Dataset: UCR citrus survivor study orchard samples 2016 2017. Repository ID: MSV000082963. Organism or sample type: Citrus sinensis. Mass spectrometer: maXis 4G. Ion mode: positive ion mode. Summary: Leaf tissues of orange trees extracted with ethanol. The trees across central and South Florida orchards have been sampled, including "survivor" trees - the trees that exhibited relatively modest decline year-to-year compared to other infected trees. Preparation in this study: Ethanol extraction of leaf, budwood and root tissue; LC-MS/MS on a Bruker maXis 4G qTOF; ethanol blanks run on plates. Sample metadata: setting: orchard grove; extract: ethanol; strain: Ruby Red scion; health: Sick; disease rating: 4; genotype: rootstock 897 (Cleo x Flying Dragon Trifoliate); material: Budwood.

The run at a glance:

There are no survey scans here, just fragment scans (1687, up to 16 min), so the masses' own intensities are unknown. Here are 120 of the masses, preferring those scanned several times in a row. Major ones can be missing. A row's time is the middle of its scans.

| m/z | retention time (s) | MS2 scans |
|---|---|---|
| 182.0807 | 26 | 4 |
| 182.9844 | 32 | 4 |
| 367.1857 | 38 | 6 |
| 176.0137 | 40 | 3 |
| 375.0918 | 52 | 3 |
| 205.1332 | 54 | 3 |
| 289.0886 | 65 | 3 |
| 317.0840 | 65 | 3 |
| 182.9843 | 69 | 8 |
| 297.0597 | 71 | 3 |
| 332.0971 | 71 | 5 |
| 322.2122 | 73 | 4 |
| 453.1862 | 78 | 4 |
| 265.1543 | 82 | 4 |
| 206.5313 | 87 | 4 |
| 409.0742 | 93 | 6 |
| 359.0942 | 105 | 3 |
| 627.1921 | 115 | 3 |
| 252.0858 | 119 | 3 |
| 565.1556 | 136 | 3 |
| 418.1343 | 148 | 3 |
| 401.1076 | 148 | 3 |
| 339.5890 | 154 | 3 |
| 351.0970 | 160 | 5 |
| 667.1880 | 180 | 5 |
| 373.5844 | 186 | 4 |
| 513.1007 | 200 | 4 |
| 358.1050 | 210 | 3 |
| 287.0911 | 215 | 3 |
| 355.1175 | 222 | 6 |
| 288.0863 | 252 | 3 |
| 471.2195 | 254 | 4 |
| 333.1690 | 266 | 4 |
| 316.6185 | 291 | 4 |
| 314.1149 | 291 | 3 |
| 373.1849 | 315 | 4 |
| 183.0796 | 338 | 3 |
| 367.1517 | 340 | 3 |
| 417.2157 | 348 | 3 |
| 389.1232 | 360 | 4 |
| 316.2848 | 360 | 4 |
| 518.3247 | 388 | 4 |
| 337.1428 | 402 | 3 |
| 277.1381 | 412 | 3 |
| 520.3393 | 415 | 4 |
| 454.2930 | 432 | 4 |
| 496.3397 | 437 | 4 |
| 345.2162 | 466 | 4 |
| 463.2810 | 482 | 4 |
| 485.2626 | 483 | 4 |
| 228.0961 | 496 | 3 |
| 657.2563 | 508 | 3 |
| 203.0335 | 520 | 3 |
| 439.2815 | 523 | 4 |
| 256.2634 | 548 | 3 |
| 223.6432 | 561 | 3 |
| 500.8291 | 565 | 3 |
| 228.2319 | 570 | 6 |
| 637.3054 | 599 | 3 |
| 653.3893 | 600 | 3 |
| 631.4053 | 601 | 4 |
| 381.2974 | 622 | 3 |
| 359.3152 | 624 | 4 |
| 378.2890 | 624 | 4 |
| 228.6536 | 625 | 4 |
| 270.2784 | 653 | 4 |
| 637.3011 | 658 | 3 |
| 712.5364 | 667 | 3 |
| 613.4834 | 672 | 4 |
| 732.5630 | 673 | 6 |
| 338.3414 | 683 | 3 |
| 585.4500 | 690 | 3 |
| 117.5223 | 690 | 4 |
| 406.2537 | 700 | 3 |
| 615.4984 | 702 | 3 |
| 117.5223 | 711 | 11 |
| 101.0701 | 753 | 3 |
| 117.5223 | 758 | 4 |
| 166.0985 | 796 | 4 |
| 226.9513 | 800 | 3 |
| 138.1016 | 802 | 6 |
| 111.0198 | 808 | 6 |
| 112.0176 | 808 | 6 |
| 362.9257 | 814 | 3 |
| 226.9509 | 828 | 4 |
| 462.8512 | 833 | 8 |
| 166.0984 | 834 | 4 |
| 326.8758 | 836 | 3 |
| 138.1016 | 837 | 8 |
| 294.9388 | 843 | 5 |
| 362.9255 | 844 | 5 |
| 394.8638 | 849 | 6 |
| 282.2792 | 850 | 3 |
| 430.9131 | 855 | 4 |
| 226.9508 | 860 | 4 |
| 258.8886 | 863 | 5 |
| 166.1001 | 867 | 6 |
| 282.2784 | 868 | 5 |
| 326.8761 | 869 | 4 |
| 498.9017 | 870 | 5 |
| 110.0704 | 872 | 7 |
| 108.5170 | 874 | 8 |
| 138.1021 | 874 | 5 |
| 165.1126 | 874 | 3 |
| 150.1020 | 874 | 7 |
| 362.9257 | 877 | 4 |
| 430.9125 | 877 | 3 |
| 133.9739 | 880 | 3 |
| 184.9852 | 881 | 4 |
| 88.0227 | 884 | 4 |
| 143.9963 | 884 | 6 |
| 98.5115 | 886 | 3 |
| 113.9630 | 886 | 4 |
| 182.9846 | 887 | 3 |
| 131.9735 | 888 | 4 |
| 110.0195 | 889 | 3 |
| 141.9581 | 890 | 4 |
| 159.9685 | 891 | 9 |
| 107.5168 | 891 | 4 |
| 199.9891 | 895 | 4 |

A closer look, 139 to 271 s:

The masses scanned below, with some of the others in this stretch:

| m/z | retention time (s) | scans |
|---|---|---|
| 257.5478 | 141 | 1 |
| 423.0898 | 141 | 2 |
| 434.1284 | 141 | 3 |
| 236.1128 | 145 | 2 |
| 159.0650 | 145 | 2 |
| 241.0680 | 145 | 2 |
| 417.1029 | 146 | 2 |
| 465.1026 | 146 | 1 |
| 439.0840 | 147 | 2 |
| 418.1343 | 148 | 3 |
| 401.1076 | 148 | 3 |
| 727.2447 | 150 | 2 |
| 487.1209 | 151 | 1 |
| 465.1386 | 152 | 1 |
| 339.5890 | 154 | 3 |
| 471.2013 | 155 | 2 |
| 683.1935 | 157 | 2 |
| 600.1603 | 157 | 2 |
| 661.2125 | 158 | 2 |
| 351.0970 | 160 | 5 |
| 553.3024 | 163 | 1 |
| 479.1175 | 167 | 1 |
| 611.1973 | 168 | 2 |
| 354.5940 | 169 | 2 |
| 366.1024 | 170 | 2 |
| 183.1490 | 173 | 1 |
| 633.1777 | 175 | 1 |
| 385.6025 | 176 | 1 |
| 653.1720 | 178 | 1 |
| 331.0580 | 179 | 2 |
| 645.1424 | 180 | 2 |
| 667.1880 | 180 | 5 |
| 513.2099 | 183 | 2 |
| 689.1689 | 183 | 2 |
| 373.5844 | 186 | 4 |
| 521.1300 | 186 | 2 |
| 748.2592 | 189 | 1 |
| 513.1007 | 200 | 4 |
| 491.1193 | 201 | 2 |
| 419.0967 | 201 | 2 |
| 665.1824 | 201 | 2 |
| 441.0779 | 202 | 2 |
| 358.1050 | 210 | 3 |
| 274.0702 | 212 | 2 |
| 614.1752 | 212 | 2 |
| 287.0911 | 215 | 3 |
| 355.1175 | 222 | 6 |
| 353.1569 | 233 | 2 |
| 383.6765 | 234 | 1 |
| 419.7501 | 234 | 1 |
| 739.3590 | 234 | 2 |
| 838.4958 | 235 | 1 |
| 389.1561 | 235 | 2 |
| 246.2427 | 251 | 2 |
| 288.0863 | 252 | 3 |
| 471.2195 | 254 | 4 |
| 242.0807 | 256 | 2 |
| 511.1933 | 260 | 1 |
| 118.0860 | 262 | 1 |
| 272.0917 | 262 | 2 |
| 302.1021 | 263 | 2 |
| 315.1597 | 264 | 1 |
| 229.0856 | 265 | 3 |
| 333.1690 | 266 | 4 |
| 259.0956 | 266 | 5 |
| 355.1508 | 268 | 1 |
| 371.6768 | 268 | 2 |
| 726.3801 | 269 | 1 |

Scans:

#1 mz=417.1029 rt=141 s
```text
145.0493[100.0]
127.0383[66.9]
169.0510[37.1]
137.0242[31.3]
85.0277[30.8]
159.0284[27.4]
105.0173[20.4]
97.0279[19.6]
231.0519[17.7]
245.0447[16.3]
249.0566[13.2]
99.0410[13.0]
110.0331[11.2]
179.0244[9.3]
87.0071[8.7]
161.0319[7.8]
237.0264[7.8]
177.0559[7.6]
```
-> Likely formula C17H20O12 ([M+H]+, ion C17H21O12+). Estimated probability 0.95.
Fragment ions:
85.0277: C4H5O2+
87.0071: C3H3O3+
97.0279: C5H5O2+
105.0173: C3H5O4+
127.0383: C6H7O3+
137.0242: C7H5O3+
145.0493: C6H9O4+
159.0284: C6H7O5+

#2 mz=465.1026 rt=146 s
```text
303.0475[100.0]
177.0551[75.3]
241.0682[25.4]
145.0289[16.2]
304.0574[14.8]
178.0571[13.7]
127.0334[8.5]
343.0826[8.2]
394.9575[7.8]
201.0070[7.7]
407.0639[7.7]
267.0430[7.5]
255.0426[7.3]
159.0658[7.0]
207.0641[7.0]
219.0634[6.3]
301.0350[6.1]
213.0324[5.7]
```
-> Composition C21H21O12+; not identified further. Estimated probability 1.00.
Fragment ions:
145.0289: C9H5O2+
159.0658: C7H11O4+
177.0551: C10H9O3+
207.0641: C11H11O4+
219.0634: C12H11O4+
241.0682: C11H13O6+
301.0350: C15H9O7+
303.0475: C15H11O7+
343.0826: C18H15O7+

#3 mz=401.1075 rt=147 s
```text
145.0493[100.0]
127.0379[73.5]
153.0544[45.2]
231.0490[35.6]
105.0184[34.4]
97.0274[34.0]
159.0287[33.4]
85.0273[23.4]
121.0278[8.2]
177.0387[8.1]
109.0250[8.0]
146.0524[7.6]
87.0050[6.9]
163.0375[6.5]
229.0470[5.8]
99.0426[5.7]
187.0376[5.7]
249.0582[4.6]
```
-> Likely formula C17H20O11 ([M+H]+, ion C17H21O11+). Estimated probability 0.99.
Fragment ions:
85.0273: C4H5O2+
97.0274: C5H5O2+
99.0426: C5H7O2+
105.0184: C3H5O4+
121.0278: C7H5O2+
127.0379: C6H7O3+
145.0493: C6H9O4+
153.0544: C8H9O3+
159.0287: C6H7O5+
163.0375: C9H7O3+
177.0387: C6H9O6+
187.0376: C11H7O3+
231.0490: C9H11O7+
249.0582: C9H13O8+
Ranked candidates for C17H20O11 [M+H]+:
COC(=O)c1ccccc1OC1OC(COC(=O)CC(=O)O)C(O)C(O)C1O (in silico), p=18%
none of these, p=82%

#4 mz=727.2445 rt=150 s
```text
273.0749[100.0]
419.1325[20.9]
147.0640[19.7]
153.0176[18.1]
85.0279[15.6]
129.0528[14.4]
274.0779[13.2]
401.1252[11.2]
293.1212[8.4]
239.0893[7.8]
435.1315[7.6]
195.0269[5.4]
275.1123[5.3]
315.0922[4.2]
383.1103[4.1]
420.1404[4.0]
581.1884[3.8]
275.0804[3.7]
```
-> Level 3: related to the [M+H]+ ion of Theaflavanoside II, CC1OC(OC2C(Oc3cc(O)c4c(c3)OC(c3ccc(O)cc3)CC4=O)OC(COC3OCC(O)C(O)C3O)C(O)C2O)C(O)C(O)C1O, with +CH2 (+14.0157 Da). Formula C33H42O18, [M+H]+. The link is tentative.
Fragment ions:
85.0279: C4H5O2+
129.0528: C6H9O3+
147.0640: C6H11O4+
153.0176: C7H5O4+
195.0269: C9H7O5+
239.0893: C12H15O5+
273.0749: C15H13O5+
275.1123: C12H19O7+
293.1212: C12H21O8+
315.0922: C10H19O11+
383.1103: C21H19O7+
419.1325: C21H23O9+
435.1315: C14H27O15+

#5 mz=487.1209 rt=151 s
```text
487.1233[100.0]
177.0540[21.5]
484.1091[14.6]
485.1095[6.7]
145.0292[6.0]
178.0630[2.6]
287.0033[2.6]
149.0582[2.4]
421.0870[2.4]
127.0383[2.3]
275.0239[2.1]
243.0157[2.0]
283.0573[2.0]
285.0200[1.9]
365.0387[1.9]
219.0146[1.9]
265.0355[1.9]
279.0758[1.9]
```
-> Likely formula C22H24O11 ([M+Na]+, ion C22H24NaO11+). Estimated probability 0.93. Class: Cinnamic acids and derivatives. Another ion of the same compound would help confirm this.
Fragment ions:
127.0383: C6H7O3+
145.0292: C9H5O2+
177.0540: C10H9O3+
219.0146: C7H7O8+
265.0355: C12H9O7+
285.0200: C9H10NaO9+
287.0033: C10H7O10+
487.1233: precursor

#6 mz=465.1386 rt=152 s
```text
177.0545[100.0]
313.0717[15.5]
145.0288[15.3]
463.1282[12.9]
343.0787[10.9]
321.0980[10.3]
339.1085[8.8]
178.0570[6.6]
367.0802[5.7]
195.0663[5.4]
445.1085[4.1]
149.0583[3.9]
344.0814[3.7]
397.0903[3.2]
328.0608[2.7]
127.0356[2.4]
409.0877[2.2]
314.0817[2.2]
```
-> Appears at about the same time as scan 5, and the two masses fit one molecule, C22H24O11, as [M+Na]+ there and [M+H]+ here. The ion is then C22H25O11+.
Fragment ions:
145.0288: C9H5O2+
177.0545: C10H9O3+
313.0717: C17H13O6+
321.0980: C16H17O7+
339.1085: C16H19O8+
343.0787: C18H15O7+
367.0802: C20H15O7+
Ranked candidates for C22H24O11 [M+H]+:
COc1cc(C=CC(=O)OCC2OC(Oc3c(C)occc3=O)C(O)C(O)C2O)ccc1O, p=49%
none of these, p=51%

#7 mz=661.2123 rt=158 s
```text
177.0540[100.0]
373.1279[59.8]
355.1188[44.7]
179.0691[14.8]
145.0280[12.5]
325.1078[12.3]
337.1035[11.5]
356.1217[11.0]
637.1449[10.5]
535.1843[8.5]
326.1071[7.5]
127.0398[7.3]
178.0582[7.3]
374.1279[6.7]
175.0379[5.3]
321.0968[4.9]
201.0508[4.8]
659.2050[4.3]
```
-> Composition C32H37O15+; not identified further. Estimated probability 0.98.
Fragment ions:
127.0398: C6H7O3+
145.0280: C9H5O2+
175.0379: C10H7O3+
177.0540: C10H9O3+
179.0691: C10H11O3+
321.0968: C16H17O7+
325.1078: C19H17O5+
337.1035: C20H17O5+
355.1188: C20H19O6+
373.1279: C20H21O7+

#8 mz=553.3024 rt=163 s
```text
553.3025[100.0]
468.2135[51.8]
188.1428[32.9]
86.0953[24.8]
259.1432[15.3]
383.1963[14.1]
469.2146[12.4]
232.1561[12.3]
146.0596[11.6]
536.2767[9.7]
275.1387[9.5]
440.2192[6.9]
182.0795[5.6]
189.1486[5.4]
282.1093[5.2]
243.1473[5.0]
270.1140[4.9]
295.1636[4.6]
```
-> Likely formula C30H40N4O6 ([M+H]+, ion C30H41N4O6+). Estimated probability 0.92.
Fragment ions:
86.0953: C5H12N+
146.0596: C9H8NO+
182.0795: C9H12NO3+
188.1428: C13H18N+
243.1473: C15H19N2O+
259.1432: C15H19N2O2+
275.1387: C15H19N2O3+
295.1636: C15H23N2O4+
468.2135: C25H30N3O6+ (C5H11N lost)
536.2767: C30H38N3O6+ (NH3 lost)
553.3025: precursor

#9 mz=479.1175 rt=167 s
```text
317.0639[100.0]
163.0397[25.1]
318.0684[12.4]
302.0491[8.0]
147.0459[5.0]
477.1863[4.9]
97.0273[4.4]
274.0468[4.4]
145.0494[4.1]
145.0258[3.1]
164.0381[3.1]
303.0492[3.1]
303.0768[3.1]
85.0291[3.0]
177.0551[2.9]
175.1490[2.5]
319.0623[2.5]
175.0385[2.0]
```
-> Best ion formula, uncertain: C22H23O12+. Estimated probability 0.87.
Fragment ions:
97.0273: C5H5O2+
145.0494: C6H9O4+
163.0397: C9H7O3+
317.0639: C16H13O7+

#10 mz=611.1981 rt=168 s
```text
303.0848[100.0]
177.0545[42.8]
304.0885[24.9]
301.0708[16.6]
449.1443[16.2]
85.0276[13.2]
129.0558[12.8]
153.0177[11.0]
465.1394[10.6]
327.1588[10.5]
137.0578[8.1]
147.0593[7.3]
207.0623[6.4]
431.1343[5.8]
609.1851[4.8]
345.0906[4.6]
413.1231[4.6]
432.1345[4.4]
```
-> C28H34O15, [M+H]+: Hesperidin or an isomer (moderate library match). COc1ccc(C2CC(=O)c3c(O)cc(OC4OC(COC5OC(C)C(O)C(O)C5O)C(O)C(O)C4O)cc3O2)cc1O The spectrum does not separate it from Neohesperidin (COc1ccc(C2CC(=O)c3c(O)cc(OC4OC(CO)C(O)C(O)C4OC4OC(C)C(O)C(O)C4O)cc3O2)cc1O).
Fragment ions:
85.0276: C4H5O2+
137.0578: C8H9O2+
153.0177: C7H5O4+
177.0545: C10H9O3+
301.0708: C16H13O6+
303.0848: C16H15O6+
413.1231: C22H21O8+
431.1343: C22H23O9+
449.1443: C22H25O10+
465.1394: C22H25O11+

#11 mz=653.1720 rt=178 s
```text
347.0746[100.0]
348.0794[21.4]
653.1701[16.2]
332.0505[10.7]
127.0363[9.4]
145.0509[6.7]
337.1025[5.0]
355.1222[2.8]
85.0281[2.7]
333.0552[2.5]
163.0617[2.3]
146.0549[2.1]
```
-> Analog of Spinacetin 3-gentiobioside (COc1cc(-c2oc3cc(O)c(OC)c(O)c3c(=O)c2OC2OC(COC3OC(CO)C(O)C(O)C3O)C(O)C(O)C2O)ccc1O); mass difference -18.0106, -H2O. Ion formula C29H33O17+. Treat the relationship as a lead only.
Fragment ions:
85.0281: C4H5O2+
347.0746: C17H15O8+
653.1701: precursor

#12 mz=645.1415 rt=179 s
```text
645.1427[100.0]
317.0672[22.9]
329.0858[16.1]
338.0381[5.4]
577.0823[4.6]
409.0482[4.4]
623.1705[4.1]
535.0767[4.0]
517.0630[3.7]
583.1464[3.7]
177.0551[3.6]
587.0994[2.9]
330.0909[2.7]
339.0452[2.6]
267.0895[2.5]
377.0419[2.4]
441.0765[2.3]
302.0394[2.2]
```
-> Tentatively COc1cc(-c2oc3cc(O)cc(O)c3c(=O)c2OC2OC(COC(=O)CC(C)(O)CC(=O)O)C(O)C(O)C2O)ccc1O or a related isomer (C28H30O16, [M+Na]+). Estimated probability 0.51.
Fragment ions:
177.0551: C10H9O3+
317.0672: C16H13O7+
409.0482: C19H14NaO9+
517.0630: C23H17O14+
645.1427: precursor
Ranked candidates for C28H30O16 [M+Na]+:
COc1cc(-c2oc3cc(O)cc(O)c3c(=O)c2OC2OC(COC(=O)CC(C)(O)CC(=O)O)C(O)C(O)C2O)ccc1O, p=15%
none of these, p=85%

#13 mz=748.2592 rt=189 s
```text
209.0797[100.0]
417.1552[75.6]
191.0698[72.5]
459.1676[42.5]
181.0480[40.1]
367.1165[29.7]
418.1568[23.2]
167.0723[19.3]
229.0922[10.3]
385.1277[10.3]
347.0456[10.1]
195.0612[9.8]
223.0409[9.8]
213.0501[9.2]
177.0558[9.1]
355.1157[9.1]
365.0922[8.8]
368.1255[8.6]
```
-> Best ion formula, uncertain: C32H46NO19+. A better scan would help confirm this. Estimated probability 0.79.
Fragment ions:
181.0480: C9H9O4+
191.0698: C11H11O3+
209.0797: C11H13O4+
229.0922: C7H17O8+
355.1157: C20H19O6+
367.1165: C21H19O6+
368.1255: C24H18NO3+
385.1277: C21H21O7+
459.1676: C17H31O14+

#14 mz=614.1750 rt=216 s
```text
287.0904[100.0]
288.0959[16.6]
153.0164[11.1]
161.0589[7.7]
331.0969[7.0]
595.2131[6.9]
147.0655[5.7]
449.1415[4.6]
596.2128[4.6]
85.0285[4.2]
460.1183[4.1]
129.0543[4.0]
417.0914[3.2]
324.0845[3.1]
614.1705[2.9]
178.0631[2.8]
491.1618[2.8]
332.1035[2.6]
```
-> Formula candidates: C26H32NO16+ 0.09.

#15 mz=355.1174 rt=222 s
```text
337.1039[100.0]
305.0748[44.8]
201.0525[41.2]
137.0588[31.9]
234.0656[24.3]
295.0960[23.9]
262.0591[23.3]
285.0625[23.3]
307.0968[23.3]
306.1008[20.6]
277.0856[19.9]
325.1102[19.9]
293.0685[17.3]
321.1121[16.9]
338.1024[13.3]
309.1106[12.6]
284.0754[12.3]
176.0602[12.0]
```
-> Composition C20H19O6+; not identified further. Estimated probability 0.95.
Fragment ions:
137.0588: C8H9O2+
201.0525: C12H9O3+
277.0856: C18H13O3+ (C2H6O3 lost)
295.0960: C18H15O4+ (C2H4O2 lost)
307.0968: C19H15O4+ (CH4O2 lost)
309.1106: C19H17O4+ (CH2O2 lost)
337.1039: C20H17O5+ (H2O lost)

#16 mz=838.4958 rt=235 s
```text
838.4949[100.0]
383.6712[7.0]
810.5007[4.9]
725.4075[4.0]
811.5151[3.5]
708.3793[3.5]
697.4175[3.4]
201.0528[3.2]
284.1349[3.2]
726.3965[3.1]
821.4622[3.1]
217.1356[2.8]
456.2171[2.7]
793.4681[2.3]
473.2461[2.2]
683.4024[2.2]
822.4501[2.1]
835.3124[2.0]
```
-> Losses from the precursor: NH3 to 821.4622, CO to 810.5007, CH3NO to 793.4681.

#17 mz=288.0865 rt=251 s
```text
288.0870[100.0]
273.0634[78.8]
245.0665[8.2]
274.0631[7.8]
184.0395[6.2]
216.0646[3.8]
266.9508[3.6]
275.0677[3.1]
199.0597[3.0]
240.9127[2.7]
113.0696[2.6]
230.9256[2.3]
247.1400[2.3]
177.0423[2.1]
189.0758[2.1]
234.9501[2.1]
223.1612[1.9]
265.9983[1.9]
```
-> Likely formula C15H13NO5 ([M+H]+, ion C15H14NO5+). Estimated probability 0.95.
Fragment ions:
184.0395: C11H6NO2+
216.0646: C12H10NO3+ (C3H4O2 lost)
288.0870: precursor

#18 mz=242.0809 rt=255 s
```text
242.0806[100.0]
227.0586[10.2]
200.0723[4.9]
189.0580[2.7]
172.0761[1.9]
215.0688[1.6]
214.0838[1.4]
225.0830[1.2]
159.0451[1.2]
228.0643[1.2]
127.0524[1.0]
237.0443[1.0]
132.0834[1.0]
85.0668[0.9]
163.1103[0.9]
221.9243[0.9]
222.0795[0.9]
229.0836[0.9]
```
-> Composition C14H12NO3+; not identified further. Estimated probability 0.92.
Fragment ions:
127.0524: C10H7+
172.0761: C11H10NO+ (C3H2O2 lost)
214.0838: C13H12NO2+ (CO lost)
215.0688: C13H11O3+ (HCN lost)
242.0806: precursor

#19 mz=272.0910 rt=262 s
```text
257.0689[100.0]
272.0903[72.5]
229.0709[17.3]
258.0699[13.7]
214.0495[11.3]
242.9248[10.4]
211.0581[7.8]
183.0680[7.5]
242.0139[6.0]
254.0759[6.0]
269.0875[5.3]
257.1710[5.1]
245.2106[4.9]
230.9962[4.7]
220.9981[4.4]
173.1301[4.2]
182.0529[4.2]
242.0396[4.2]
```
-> Best ion formula, uncertain: C15H14NO4+. A better scan would help confirm this. Estimated probability 0.82.
Fragment ions:
214.0495: C12H8NO3+ (C3H6O lost)
272.0903: precursor

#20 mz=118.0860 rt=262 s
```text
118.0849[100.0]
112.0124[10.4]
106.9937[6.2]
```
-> Best ion formula, uncertain: C5H12NO2+. A better scan would help confirm this.

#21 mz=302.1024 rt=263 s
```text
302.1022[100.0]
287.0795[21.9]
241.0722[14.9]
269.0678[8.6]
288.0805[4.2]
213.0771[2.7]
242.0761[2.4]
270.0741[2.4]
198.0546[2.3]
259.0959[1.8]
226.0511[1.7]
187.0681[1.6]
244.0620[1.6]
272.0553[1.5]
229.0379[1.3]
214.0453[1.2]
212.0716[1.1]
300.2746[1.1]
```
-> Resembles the [M+H]+ spectrum of 2-hydroxy-1,3-dimethoxy-10-methylacridin-9-one (COc1cc2c(c(OC)c1O)c(=O)c1ccccc1n2C, m/z 286.1074); the precursor differs by +O. So [M+H]+ of C16H15NO5. The scaffold is a hypothesis.
Fragment ions:
198.0546: C12H8NO2+
212.0716: C13H10NO2+ (C3H6O3 lost)
226.0511: C13H8NO3+ (C3H8O2 lost)
272.0553: C14H10NO5+ (C2H6 lost)
302.1022: precursor

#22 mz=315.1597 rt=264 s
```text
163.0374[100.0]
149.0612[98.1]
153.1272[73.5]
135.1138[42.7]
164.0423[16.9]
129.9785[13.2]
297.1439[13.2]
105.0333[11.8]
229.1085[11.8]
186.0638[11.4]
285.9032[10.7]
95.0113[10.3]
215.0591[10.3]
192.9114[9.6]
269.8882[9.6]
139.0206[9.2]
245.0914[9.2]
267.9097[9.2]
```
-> Likely formula C19H22O4 ([M+H]+, ion C19H23O4+). Some main peaks are unassigned, so the spectrum may be mixed.

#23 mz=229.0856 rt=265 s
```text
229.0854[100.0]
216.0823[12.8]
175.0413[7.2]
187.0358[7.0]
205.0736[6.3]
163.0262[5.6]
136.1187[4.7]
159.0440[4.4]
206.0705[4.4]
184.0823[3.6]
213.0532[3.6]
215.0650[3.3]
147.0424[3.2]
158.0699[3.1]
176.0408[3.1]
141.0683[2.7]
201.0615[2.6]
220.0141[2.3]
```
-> Best ion formula, uncertain: C14H13O3+.

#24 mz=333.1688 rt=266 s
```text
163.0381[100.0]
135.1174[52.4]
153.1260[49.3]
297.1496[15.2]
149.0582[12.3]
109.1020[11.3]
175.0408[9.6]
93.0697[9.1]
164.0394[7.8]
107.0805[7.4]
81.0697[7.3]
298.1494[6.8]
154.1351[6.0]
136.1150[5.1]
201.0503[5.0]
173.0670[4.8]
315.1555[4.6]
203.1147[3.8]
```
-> [M+H]+ of C19H24O5; best candidate, uncertain: Marmin, CC(=CCOc1ccc2ccc(=O)oc2c1)CCC(O)C(C)(C)O. Estimated probability 0.62.
Fragment ions:
81.0697: C6H9+
93.0697: C7H9+
109.1020: C8H13+
135.1174: C10H15+
149.0582: C9H9O2+
153.1260: C10H17O+
163.0381: C9H7O3+
297.1496: C19H21O3+ (2 H2O lost)
315.1555: C19H23O4+ (H2O lost)
Ranked candidates for C19H24O5 [M+H]+:
Marmin, CC(=CCOc1ccc2ccc(=O)oc2c1)CCC(O)C(C)(C)O, p=62%
none of these, p=38%

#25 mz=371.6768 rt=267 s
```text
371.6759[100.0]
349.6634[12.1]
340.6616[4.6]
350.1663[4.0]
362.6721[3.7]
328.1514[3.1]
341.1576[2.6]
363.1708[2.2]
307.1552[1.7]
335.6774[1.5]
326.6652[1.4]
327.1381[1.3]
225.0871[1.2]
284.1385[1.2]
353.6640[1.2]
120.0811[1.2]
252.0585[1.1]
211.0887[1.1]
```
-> Losses from the precursor: H2O to 353.6640. Fragments with one fitting formula: 120.0811 C8H10N+.

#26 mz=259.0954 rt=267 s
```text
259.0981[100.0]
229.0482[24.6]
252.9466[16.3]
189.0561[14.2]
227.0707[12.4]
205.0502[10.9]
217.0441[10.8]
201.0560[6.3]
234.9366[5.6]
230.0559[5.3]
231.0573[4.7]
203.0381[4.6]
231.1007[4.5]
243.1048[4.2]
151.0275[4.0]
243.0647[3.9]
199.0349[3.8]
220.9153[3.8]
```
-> Best ion formula, uncertain: C15H15O4+.

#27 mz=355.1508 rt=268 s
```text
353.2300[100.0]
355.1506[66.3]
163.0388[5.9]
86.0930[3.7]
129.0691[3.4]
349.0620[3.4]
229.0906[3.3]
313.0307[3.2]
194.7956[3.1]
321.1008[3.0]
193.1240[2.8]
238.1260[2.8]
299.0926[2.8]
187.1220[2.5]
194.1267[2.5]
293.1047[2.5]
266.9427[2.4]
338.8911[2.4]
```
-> Elutes with scan 24, and the two masses fit one molecule, C19H24O5, as [M+H]+ there and [M+Na]+ here. So this ion is probably C19H24NaO5+.

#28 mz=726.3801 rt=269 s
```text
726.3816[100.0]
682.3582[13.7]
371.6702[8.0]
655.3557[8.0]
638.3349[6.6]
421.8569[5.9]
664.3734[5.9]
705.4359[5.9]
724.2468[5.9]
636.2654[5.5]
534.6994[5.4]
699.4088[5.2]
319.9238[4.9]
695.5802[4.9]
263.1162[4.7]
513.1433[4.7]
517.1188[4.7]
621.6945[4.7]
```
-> Best ion formula, uncertain: C34H53N7NaO9+. A better scan would help confirm this.

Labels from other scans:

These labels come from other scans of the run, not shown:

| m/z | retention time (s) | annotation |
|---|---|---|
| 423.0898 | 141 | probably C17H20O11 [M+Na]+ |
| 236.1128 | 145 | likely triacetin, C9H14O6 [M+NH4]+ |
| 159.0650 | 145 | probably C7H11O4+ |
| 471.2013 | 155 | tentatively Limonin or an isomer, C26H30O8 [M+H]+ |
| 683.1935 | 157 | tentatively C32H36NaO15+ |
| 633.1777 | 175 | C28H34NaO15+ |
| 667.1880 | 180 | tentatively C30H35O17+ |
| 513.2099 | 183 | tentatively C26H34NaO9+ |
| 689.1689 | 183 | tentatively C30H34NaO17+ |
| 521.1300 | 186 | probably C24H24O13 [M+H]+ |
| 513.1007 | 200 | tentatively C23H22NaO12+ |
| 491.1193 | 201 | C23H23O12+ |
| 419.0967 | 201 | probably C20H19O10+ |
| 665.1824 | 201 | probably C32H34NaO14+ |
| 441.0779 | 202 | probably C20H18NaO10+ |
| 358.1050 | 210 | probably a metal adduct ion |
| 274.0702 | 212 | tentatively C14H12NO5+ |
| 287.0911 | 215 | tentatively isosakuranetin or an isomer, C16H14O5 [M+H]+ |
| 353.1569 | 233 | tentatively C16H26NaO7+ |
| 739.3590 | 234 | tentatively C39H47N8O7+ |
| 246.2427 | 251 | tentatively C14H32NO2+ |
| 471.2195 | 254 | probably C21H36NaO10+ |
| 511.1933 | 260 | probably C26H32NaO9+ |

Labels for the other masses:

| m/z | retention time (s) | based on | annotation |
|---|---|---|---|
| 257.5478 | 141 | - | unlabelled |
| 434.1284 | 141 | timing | probably [M+NH4]+ of the molecule that gives 417.1029 (C17H20O12) |
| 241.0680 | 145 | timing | probably [M+Na]+ of the molecule that gives 236.1128 (likely triacetin) |
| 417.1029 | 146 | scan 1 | probably C17H20O12 [M+H]+ |
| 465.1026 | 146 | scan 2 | C21H21O12+ |
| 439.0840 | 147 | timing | probably [M+Na]+ of the molecule that gives 417.1029 (C17H20O12) |
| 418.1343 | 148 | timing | probably [M+NH4]+ of the molecule that gives 401.1076 (C17H20O11) |
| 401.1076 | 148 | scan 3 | probably C17H20O11 [M+H]+ |
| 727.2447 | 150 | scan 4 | probably C33H42O18 [M+H]+ |
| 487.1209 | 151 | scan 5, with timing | probably [M+Na]+ of the molecule that gives 465.1386 (C22H24O11) |
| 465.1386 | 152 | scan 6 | probably C22H24O11 [M+H]+ |
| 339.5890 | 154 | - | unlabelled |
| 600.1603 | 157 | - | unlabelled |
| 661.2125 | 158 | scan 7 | C32H37O15+ |
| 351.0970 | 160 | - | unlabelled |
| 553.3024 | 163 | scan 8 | probably C30H40N4O6 [M+H]+ |
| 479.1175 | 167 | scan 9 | tentatively C22H23O12+ |
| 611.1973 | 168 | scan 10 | tentatively Hesperidin or an isomer, C28H34O15 [M+H]+ |
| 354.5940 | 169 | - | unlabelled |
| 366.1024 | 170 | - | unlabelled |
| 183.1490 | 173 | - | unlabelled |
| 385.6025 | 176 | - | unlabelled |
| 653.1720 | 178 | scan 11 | C29H33O17+ |
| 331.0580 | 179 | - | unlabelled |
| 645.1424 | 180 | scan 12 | tentatively COc1cc(-c2oc3cc(O)cc(O)c3c(=O)c2OC2OC(COC(=O)CC(C)(O)CC(=O)O)C(O)C(O)C2O)ccc1O or an isomer, C28H30O16 [M+Na]+ |
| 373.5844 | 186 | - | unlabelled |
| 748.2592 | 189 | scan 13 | tentatively C32H46NO19+ |
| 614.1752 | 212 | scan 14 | unlabelled |
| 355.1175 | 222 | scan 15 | C20H19O6+ |
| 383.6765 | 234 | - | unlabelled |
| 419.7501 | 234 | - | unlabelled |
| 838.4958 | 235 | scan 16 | unlabelled |
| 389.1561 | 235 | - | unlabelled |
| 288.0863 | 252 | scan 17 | probably C15H13NO5 [M+H]+ |
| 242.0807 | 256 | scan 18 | C14H12NO3+ |
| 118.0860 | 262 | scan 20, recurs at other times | tentatively C5H12NO2+ (perhaps background, or a peak's tail) |
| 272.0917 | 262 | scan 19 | tentatively C15H14NO4+ |
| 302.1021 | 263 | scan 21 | probably C16H15NO5 [M+H]+ |
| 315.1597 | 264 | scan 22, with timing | probably [M+H-H2O]+ of the molecule that gives 333.1690 (tentatively Marmin) |
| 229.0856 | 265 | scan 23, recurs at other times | tentatively C14H13O3+ (perhaps background, or a peak's tail) |
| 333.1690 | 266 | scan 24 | tentatively Marmin, C19H24O5 [M+H]+ |
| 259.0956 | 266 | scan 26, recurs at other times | tentatively C15H15O4+ (perhaps background, or a peak's tail) |
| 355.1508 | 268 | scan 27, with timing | probably [M+Na]+ of the molecule that gives 333.1690 (tentatively Marmin) |
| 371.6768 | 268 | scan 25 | unlabelled |
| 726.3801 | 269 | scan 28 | tentatively C34H53N7NaO9+ |

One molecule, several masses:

- At 145 s, 2 masses probably come from one molecule, likely triacetin (C9H14O6): 236.1128 [M+NH4]+ and 241.0680 [M+Na]+.
- At 146 s, 3 masses probably come from one molecule, C17H20O12: 417.1029 [M+H]+, 439.0840 [M+Na]+ and 434.1284 [M+NH4]+.
- At 148 s, 2 masses probably come from one molecule, C17H20O11: 401.1076 [M+H]+ and 418.1343 [M+NH4]+.
- At 152 s, 2 masses probably come from one molecule, C22H24O11: 465.1386 [M+H]+ and 487.1209 [M+Na]+.
- At 266 s, 3 masses probably come from one molecule, tentatively Marmin (C19H24O5): 333.1690 [M+H]+, 355.1508 [M+Na]+ and 315.1597 [M+H-H2O]+.